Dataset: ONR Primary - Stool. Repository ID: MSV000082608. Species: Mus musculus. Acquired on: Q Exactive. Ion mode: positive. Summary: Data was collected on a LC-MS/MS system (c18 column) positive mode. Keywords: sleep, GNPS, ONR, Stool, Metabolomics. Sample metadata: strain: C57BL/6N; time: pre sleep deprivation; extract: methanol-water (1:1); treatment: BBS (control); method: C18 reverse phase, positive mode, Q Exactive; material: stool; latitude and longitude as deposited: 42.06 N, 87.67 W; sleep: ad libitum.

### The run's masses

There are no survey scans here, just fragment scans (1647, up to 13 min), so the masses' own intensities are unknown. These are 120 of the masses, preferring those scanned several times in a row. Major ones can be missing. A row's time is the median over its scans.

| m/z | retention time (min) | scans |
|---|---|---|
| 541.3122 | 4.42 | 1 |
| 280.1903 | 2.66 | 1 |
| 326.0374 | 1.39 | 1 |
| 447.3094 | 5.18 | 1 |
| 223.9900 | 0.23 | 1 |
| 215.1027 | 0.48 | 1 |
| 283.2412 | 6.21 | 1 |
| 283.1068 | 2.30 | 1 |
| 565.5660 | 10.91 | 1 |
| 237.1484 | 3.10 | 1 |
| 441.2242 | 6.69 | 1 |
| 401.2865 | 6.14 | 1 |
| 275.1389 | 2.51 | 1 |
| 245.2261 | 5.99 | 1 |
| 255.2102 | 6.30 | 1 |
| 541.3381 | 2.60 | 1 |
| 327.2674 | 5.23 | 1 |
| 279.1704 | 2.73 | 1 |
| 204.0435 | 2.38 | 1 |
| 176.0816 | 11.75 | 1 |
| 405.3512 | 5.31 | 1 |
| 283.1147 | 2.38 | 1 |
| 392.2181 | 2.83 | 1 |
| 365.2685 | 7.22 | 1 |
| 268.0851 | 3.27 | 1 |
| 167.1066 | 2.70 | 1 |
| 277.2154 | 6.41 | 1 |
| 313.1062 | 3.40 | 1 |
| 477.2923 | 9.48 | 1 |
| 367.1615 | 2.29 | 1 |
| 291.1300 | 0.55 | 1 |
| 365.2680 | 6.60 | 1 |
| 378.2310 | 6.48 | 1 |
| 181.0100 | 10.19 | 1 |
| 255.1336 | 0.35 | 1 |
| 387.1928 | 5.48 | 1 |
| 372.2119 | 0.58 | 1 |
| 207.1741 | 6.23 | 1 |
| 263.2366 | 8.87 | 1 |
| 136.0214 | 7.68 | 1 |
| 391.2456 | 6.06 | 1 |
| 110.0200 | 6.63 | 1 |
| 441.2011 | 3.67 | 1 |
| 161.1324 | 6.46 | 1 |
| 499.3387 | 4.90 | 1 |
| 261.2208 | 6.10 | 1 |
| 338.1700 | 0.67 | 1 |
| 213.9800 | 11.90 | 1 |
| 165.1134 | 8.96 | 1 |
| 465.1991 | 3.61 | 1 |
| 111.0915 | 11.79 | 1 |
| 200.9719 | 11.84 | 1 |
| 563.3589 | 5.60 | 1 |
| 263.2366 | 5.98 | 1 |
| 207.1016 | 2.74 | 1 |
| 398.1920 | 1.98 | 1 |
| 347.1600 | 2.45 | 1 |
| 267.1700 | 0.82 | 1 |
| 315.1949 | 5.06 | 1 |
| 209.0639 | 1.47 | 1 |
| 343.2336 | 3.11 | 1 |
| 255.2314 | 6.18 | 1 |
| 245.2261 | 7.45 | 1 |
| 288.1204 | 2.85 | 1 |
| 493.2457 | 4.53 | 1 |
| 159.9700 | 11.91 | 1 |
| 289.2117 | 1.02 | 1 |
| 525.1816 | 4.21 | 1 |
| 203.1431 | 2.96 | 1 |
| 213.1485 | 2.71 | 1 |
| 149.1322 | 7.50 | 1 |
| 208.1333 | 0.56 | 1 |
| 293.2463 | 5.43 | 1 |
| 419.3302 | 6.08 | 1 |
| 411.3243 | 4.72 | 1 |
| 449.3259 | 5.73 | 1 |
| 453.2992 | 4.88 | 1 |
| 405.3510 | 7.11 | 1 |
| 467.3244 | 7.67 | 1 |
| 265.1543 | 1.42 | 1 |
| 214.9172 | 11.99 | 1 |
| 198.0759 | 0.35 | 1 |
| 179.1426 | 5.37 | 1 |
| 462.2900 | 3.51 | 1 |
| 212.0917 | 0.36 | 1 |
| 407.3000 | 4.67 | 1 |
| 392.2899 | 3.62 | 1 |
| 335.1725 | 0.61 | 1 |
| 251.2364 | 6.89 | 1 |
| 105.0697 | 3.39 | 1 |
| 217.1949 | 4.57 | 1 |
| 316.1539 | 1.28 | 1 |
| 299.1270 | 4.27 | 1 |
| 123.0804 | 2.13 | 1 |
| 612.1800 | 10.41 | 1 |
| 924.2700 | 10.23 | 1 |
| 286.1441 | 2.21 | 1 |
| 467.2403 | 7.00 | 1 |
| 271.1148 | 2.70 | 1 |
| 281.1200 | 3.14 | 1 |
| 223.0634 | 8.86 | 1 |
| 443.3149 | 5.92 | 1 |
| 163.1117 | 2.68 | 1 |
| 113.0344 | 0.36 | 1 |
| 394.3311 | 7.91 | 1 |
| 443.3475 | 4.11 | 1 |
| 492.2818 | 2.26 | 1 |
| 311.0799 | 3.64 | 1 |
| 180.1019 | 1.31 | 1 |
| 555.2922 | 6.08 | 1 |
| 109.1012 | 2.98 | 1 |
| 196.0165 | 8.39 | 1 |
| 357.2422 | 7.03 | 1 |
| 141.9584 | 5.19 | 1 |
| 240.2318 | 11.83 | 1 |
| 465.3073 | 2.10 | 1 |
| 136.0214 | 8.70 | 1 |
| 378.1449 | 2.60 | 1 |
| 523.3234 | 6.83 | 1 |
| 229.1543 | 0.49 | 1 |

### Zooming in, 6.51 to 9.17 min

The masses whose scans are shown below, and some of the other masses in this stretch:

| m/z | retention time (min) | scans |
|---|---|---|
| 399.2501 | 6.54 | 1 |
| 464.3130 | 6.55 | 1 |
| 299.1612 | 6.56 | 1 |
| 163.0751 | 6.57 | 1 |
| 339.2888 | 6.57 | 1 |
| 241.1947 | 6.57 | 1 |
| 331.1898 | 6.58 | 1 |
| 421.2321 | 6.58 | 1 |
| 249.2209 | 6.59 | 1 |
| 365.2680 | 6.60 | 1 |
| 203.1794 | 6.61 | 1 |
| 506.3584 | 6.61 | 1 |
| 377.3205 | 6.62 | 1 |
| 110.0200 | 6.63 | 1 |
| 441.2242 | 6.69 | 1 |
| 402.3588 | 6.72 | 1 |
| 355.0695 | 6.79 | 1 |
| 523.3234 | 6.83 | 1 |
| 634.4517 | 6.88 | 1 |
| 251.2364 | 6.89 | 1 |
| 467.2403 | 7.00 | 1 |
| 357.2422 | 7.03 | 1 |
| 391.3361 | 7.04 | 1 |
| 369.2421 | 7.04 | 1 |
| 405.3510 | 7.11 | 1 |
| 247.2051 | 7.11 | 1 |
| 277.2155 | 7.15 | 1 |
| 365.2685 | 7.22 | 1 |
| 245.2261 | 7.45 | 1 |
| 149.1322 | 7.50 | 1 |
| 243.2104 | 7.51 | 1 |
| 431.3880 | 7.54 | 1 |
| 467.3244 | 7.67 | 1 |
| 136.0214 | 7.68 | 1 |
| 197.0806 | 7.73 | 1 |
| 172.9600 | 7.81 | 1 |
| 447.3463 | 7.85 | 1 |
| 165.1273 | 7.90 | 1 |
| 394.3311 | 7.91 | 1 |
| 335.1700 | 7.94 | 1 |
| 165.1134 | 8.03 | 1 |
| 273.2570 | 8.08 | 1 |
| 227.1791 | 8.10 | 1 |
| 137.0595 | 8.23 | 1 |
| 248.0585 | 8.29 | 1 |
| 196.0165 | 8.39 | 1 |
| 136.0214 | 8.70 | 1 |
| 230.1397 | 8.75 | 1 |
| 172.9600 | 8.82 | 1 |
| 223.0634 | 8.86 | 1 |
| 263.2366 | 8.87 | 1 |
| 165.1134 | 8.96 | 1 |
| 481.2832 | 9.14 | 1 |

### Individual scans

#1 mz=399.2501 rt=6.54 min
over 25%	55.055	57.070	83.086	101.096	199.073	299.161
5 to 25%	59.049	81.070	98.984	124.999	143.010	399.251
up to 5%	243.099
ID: C18H39O7P, seen as [M+H]+; assigned to Tri(butoxyethyl)phosphate, CCCCOCCOP(=O)(OCCOCCCC)OCCOCCCC.
Peaks: 55.055 C4H7+ | 57.070 C4H9+ | 59.049 C3H7O+ | 81.070 C6H9+ | 83.086 C6H11+ | 98.984 H4O4P+ | 101.096 C6H13O+ | 124.999 C2H6O4P+ | 143.010 C2H8O5P+ | 199.073 C6H16O5P+ | 243.099 C8H20O6P+ (C10H20O lost) | 299.161 C12H28O6P+ (C6H12O lost) | 399.251 precursor
Chance of each structure for C18H39O7P [M+H]+: Tri(butoxyethyl)phosphate, CCCCOCCOP(=O)(OCCOCCCC)OCCOCCCC, p=0.97 | something else, p=0.03

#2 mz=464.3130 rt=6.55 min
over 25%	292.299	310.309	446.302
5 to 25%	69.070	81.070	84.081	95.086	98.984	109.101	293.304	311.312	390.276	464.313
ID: Likely formula C23H46NO6P ([M+H]+, ion C23H47NO6P+). Class: Glycerophospholipids.
Peaks: 69.070 C5H9+ | 81.070 C6H9+ | 84.081 C5H10N+ | 95.086 C7H11+ | 98.984 H4O4P+ | 109.101 C8H13+ | 292.299 C20H38N+ (C3H9O6P lost) | 310.309 C20H40NO+ (C3H7O5P lost) | 390.276 C20H41NO4P+ (C3H6O2 lost) | 446.302 C23H45NO5P+ (H2O lost) | 464.313 precursor
Chance of each structure for C23H46NO6P [M+H]+: CCCCCC=CCC=CCCCCCCCCNCCOP(=O)(O)OCC(O)CO (in silico), p=0.13 | something else, p=0.87

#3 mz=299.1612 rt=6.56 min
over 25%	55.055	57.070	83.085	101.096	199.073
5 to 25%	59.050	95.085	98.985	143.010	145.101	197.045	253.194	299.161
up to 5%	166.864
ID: Neutral formula C12H27O6P ([M+H]+); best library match Bis(2-butoxyethyl) hydrogen phosphate, SMILES C(CCC)OCCOP(=O)(O)OCCOCCCC.
Peaks: 55.055 C4H7+ | 57.070 C4H9+ | 59.050 C3H7O+ | 83.085 C6H11+ | 98.985 H4O4P+ | 101.096 C6H13O+ (C6H15O5P lost) | 143.010 C2H8O5P+ (C10H20O lost) | 199.073 C6H16O5P+ (C6H12O lost) | 299.161 precursor

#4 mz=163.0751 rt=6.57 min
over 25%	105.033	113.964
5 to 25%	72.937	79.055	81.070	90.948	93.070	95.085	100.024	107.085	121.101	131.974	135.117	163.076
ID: The ion is C10H11O2+.
Peaks: 79.055 C6H7+ (C4H4O2 lost) | 81.070 C6H9+ (C4H2O2 lost) | 93.070 C7H9+ (C3H2O2 lost) | 105.033 C7H5O+ (C3H6O lost) | 107.085 C8H11+ (C2O2 lost) | 163.076 precursor

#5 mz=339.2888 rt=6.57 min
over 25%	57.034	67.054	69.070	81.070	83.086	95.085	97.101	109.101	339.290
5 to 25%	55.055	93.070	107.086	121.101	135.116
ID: Likely formula C21H40O4 ([M+H-H2O]+, ion C21H39O3+).
Peaks: 55.055 C4H7+ | 57.034 C3H5O+ | 67.054 C5H7+ | 69.070 C5H9+ | 81.070 C6H9+ | 83.086 C6H11+ | 93.070 C7H9+ | 95.085 C7H11+ | 97.101 C7H13+ | 107.086 C8H11+ | 109.101 C8H13+ | 121.101 C9H13+ | 135.116 C10H15+ | 339.290 precursor

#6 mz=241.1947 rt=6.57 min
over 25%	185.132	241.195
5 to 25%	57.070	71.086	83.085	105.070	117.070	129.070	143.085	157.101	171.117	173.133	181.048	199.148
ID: The ion is C18H25+.
Peaks: 57.070 C4H9+ (C14H16 lost) | 71.086 C5H11+ (C13H14 lost) | 83.085 C6H11+ (C12H14 lost) | 105.070 C8H9+ (C10H16 lost) | 117.070 C9H9+ (C9H16 lost) | 129.070 C10H9+ (C8H16 lost) | 143.085 C11H11+ (C7H14 lost) | 157.101 C12H13+ (C6H12 lost) | 171.117 C13H15+ (C5H10 lost) | 173.133 C13H17+ (C5H8 lost) | 185.132 C14H17+ (C4H8 lost) | 199.148 C15H19+ (C3H6 lost) | 241.195 precursor

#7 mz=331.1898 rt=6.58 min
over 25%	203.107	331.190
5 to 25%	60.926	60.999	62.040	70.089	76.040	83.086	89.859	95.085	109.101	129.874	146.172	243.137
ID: The ion is C20H27O4+.
Peaks: 83.086 C6H11+ | 95.085 C7H11+ | 109.101 C8H13+ | 203.107 C13H15O2+ (C7H12O2 lost) | 243.137 C16H19O2+ (C4H8O2 lost) | 331.190 precursor

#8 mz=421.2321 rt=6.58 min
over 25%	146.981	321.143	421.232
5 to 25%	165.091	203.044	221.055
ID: Appears at about the same time as scan 1, and the two masses fit one molecule, C18H39O7P, as [M+H]+ there and [M+Na]+ here. So this ion is probably C18H39NaO7P+.
Peaks: 146.981 C2H5NaO4P+ | 165.091 C10H13O2+ | 203.044 C6H13NaO4P+ | 221.055 C6H15NaO5P+ | 321.143 C12H27NaO6P+ (C6H12O lost) | 421.232 precursor
Chance of each structure for C18H39O7P [M+Na]+: Tri(butoxyethyl)phosphate, CCCCOCCOP(=O)(OCCOCCCC)OCCOCCCC, p=0.17 | something else, p=0.83

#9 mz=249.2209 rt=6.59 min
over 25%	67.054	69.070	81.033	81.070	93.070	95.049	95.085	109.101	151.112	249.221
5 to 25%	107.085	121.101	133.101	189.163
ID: The ion is C17H29O+.
Peaks: 67.054 C5H7+ (C12H22O lost) | 69.070 C5H9+ (C12H20O lost) | 81.033 C5H5O+ (C12H24 lost) | 81.070 C6H9+ (C11H20O lost) | 93.070 C7H9+ (C10H20O lost) | 95.049 C6H7O+ (C11H22 lost) | 95.085 C7H11+ (C10H18O lost) | 107.085 C8H11+ (C9H18O lost) | 109.101 C8H13+ (C9H16O lost) | 121.101 C9H13+ (C8H16O lost) | 133.101 C10H13+ (C7H16O lost) | 151.112 C10H15O+ (C7H14 lost) | 189.163 C14H21+ (C3H8O lost) | 249.221 precursor

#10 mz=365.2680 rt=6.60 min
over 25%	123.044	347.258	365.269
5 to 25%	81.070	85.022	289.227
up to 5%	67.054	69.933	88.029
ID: Likely formula C22H36O4 ([M+H]+, ion C22H37O4+).
Peaks: 67.054 C5H7+ | 81.070 C6H9+ | 123.044 C7H7O2+ | 347.258 C22H35O3+ (H2O lost) | 365.269 precursor

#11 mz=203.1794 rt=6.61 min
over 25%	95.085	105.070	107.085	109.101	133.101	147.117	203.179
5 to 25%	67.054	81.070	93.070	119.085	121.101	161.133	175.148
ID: The ion is C15H23+.
Peaks: 67.054 C5H7+ (C10H16 lost) | 81.070 C6H9+ (C9H14 lost) | 93.070 C7H9+ (C8H14 lost) | 95.085 C7H11+ (C8H12 lost) | 105.070 C8H9+ (C7H14 lost) | 107.085 C8H11+ (C7H12 lost) | 109.101 C8H13+ (C7H10 lost) | 119.085 C9H11+ (C6H12 lost) | 121.101 C9H13+ (C6H10 lost) | 133.101 C10H13+ (C5H10 lost) | 147.117 C11H15+ (C4H8 lost) | 161.133 C12H17+ (C3H6 lost) | 175.148 C13H19+ (C2H4 lost) | 203.179 precursor

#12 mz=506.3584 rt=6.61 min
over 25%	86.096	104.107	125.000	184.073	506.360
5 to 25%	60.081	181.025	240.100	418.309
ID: Likely formula C26H52NO6P ([M+H]+, ion C26H53NO6P+).
Peaks: 60.081 C3H10N+ | 86.096 C5H12N+ | 104.107 C5H14NO+ | 125.000 C2H6O4P+ | 181.025 C5H10O5P+ | 184.073 C5H15NO4P+ | 240.100 C8H19NO5P+ | 418.309 C22H45NO4P+ (C4H8O2 lost) | 506.360 precursor

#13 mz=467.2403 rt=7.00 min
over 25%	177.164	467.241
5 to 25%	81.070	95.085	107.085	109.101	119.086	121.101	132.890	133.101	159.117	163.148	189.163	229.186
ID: The ion is C26H36NaO6+. Another ion of the same compound would help confirm this.
Peaks: 81.070 C6H9+ | 95.085 C7H11+ | 107.085 C8H11+ | 109.101 C8H13+ | 119.086 C9H11+ | 121.101 C9H13+ | 133.101 C10H13+ | 159.117 C12H15+ | 163.148 C12H19+ | 177.164 C13H21+ | 189.163 C14H21+ | 467.241 precursor

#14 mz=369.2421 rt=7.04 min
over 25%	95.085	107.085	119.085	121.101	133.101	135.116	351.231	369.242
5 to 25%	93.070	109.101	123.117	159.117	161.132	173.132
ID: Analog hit: enoxolone | CC1(C(=O)O)CCC2(C)CCC3(C)C(=CC(=O)C4C5(C)CCC(O)C(C)(C)C5CCC43C)C2C1 | [M+H-H2O]+ | delta -84.0939 | -C6H12. 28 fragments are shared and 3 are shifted. Ion formula C24H33O3+. The formula is firmer than the structure.
Peaks: 93.070 C7H9+ | 95.085 C7H11+ | 107.085 C8H11+ | 109.101 C8H13+ | 119.085 C9H11+ | 121.101 C9H13+ | 123.117 C9H15+ | 133.101 C10H13+ | 135.116 C10H15+ | 159.117 C12H15+ | 161.132 C12H17+ | 173.132 C13H17+ (C11H16O3 lost) | 351.231 C24H31O2+ (H2O lost) | 369.242 precursor

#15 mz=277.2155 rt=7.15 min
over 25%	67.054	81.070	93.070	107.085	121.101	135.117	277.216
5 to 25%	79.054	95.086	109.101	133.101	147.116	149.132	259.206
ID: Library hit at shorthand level: FA 18:3;O | C18H30O3 | [M+H-H2O]+. Only the carbons, unsaturation and extra oxygens of the chain are known.
Peaks: 67.054 C5H7+ | 79.054 C6H7+ (C12H22O2 lost) | 81.070 C6H9+ (C12H20O2 lost) | 93.070 C7H9+ (C11H20O2 lost) | 95.086 C7H11+ (C11H18O2 lost) | 107.085 C8H11+ (C10H18O2 lost) | 109.101 C8H13+ (C10H16O2 lost) | 121.101 C9H13+ (C9H16O2 lost) | 133.101 C10H13+ (C8H16O2 lost) | 135.117 C10H15+ (C8H14O2 lost) | 147.116 C11H15+ (C7H14O2 lost) | 149.132 C11H17+ (C7H12O2 lost) | 259.206 C18H27O+ (H2O lost) | 277.216 precursor

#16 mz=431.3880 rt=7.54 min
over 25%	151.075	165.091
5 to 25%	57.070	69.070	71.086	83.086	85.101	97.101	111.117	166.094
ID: Tentative: alpha-Tocopherol (C29H50O2, [M+H]+), C(C)(CCCC(C)CCCC(C)C)CCCC1(C)CCc2c(C)c(O)c(C)c(C)c2O1, or a close isomer. Chain, branch and double-bond positions are not determined.
Peaks: 57.070 C4H9+ | 71.086 C5H11+ | 83.086 C6H11+ | 85.101 C6H13+ | 97.101 C7H13+ | 111.117 C8H15+ | 165.091 C10H13O2+

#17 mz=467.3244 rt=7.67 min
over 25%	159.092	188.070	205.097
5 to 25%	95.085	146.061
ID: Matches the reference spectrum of FA 18:2 amide of tryptophan: C29H42N2O3, ion [M+H]+. The chain is known only by its carbons and double bonds.
Peaks: 95.085 C7H11+ | 146.061 C9H8NO+ | 159.092 C10H11N2+ | 188.070 C11H10NO2+ | 205.097 C11H13N2O2+

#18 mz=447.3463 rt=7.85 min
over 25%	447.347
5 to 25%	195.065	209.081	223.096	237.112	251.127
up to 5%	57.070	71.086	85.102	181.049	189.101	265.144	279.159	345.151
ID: The ion is C28H47O4+.
Peaks: 57.070 C4H9+ | 71.086 C5H11+ | 85.102 C6H13+ | 181.049 C9H9O4+ | 195.065 C10H11O4+ | 209.081 C11H13O4+ | 223.096 C12H15O4+ | 237.112 C13H17O4+ | 251.127 C14H19O4+ (C14H28 lost) | 265.144 C15H21O4+ (C13H26 lost) | 279.159 C16H23O4+ (C12H24 lost) | 447.347 precursor

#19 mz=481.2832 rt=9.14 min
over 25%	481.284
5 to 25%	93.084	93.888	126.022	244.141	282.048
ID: The ion is C28H43NaO3P+. Another ion of the same compound would help confirm this.

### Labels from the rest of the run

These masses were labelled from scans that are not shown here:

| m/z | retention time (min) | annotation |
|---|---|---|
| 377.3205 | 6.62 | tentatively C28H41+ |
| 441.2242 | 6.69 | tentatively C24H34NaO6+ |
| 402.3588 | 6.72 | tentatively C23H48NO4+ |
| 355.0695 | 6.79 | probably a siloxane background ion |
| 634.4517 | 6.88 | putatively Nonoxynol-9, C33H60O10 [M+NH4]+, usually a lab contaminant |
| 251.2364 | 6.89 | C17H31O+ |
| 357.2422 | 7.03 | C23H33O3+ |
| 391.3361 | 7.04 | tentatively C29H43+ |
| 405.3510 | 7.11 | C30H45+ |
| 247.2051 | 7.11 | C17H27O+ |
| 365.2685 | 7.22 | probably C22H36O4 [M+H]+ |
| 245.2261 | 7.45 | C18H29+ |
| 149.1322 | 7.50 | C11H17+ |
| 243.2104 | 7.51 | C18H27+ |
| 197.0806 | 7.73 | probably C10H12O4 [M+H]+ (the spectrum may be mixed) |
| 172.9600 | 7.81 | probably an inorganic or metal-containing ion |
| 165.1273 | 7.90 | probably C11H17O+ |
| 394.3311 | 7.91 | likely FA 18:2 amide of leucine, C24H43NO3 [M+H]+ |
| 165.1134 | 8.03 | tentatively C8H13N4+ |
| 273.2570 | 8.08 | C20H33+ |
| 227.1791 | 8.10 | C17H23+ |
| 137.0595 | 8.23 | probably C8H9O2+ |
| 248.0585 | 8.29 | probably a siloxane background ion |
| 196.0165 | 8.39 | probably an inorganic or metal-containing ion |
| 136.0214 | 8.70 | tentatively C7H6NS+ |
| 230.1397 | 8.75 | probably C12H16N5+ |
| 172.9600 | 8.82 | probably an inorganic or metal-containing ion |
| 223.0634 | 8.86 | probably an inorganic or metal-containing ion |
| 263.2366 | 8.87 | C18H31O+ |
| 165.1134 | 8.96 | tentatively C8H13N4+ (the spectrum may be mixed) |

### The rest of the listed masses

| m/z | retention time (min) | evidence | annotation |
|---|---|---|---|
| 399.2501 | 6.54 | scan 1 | Tri(butoxyethyl)phosphate, C18H39O7P [M+H]+, usually a lab contaminant |
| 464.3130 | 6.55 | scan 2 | probably C23H46NO6P [M+H]+ |
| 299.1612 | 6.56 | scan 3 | putatively Bis(2-butoxyethyl) hydrogen phosphate, C12H27O6P [M+H]+, usually a lab contaminant |
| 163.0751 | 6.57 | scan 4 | C10H11O2+ |
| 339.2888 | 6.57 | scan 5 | probably C21H40O4 [M+H-H2O]+ |
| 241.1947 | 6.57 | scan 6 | C18H25+ |
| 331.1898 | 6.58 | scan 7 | C20H27O4+ |
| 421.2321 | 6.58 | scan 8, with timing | probably [M+Na]+ of the molecule that gives 399.2501 (Tri(butoxyethyl)phosphate), usually a lab contaminant |
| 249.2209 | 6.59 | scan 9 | C17H29O+ |
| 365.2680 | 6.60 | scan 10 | probably C22H36O4 [M+H]+ |
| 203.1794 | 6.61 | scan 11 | C15H23+ |
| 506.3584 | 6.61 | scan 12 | probably C26H52NO6P [M+H]+ |
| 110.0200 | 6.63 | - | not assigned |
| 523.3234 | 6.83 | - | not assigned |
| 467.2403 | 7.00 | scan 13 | probably C26H36NaO6+ |
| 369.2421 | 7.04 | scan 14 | C24H33O3+ |
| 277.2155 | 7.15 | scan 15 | putatively FA 18:3;O, C18H30O3 [M+H-H2O]+ |
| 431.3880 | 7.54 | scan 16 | tentatively alpha-Tocopherol or an isomer, C29H50O2 [M+H]+ |
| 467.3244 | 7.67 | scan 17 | putatively FA 18:2 amide of tryptophan, C29H42N2O3 [M+H]+ |
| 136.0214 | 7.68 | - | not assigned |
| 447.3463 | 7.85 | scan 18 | C28H47O4+ |
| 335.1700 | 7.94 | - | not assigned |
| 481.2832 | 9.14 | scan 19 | probably C28H43NaO3P+ |

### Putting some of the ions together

- At 6.54 min, 2 masses probably come from one molecule, Tri(butoxyethyl)phosphate (C18H39O7P), usually a lab contaminant: 399.2501 [M+H]+ and 421.2321 [M+Na]+.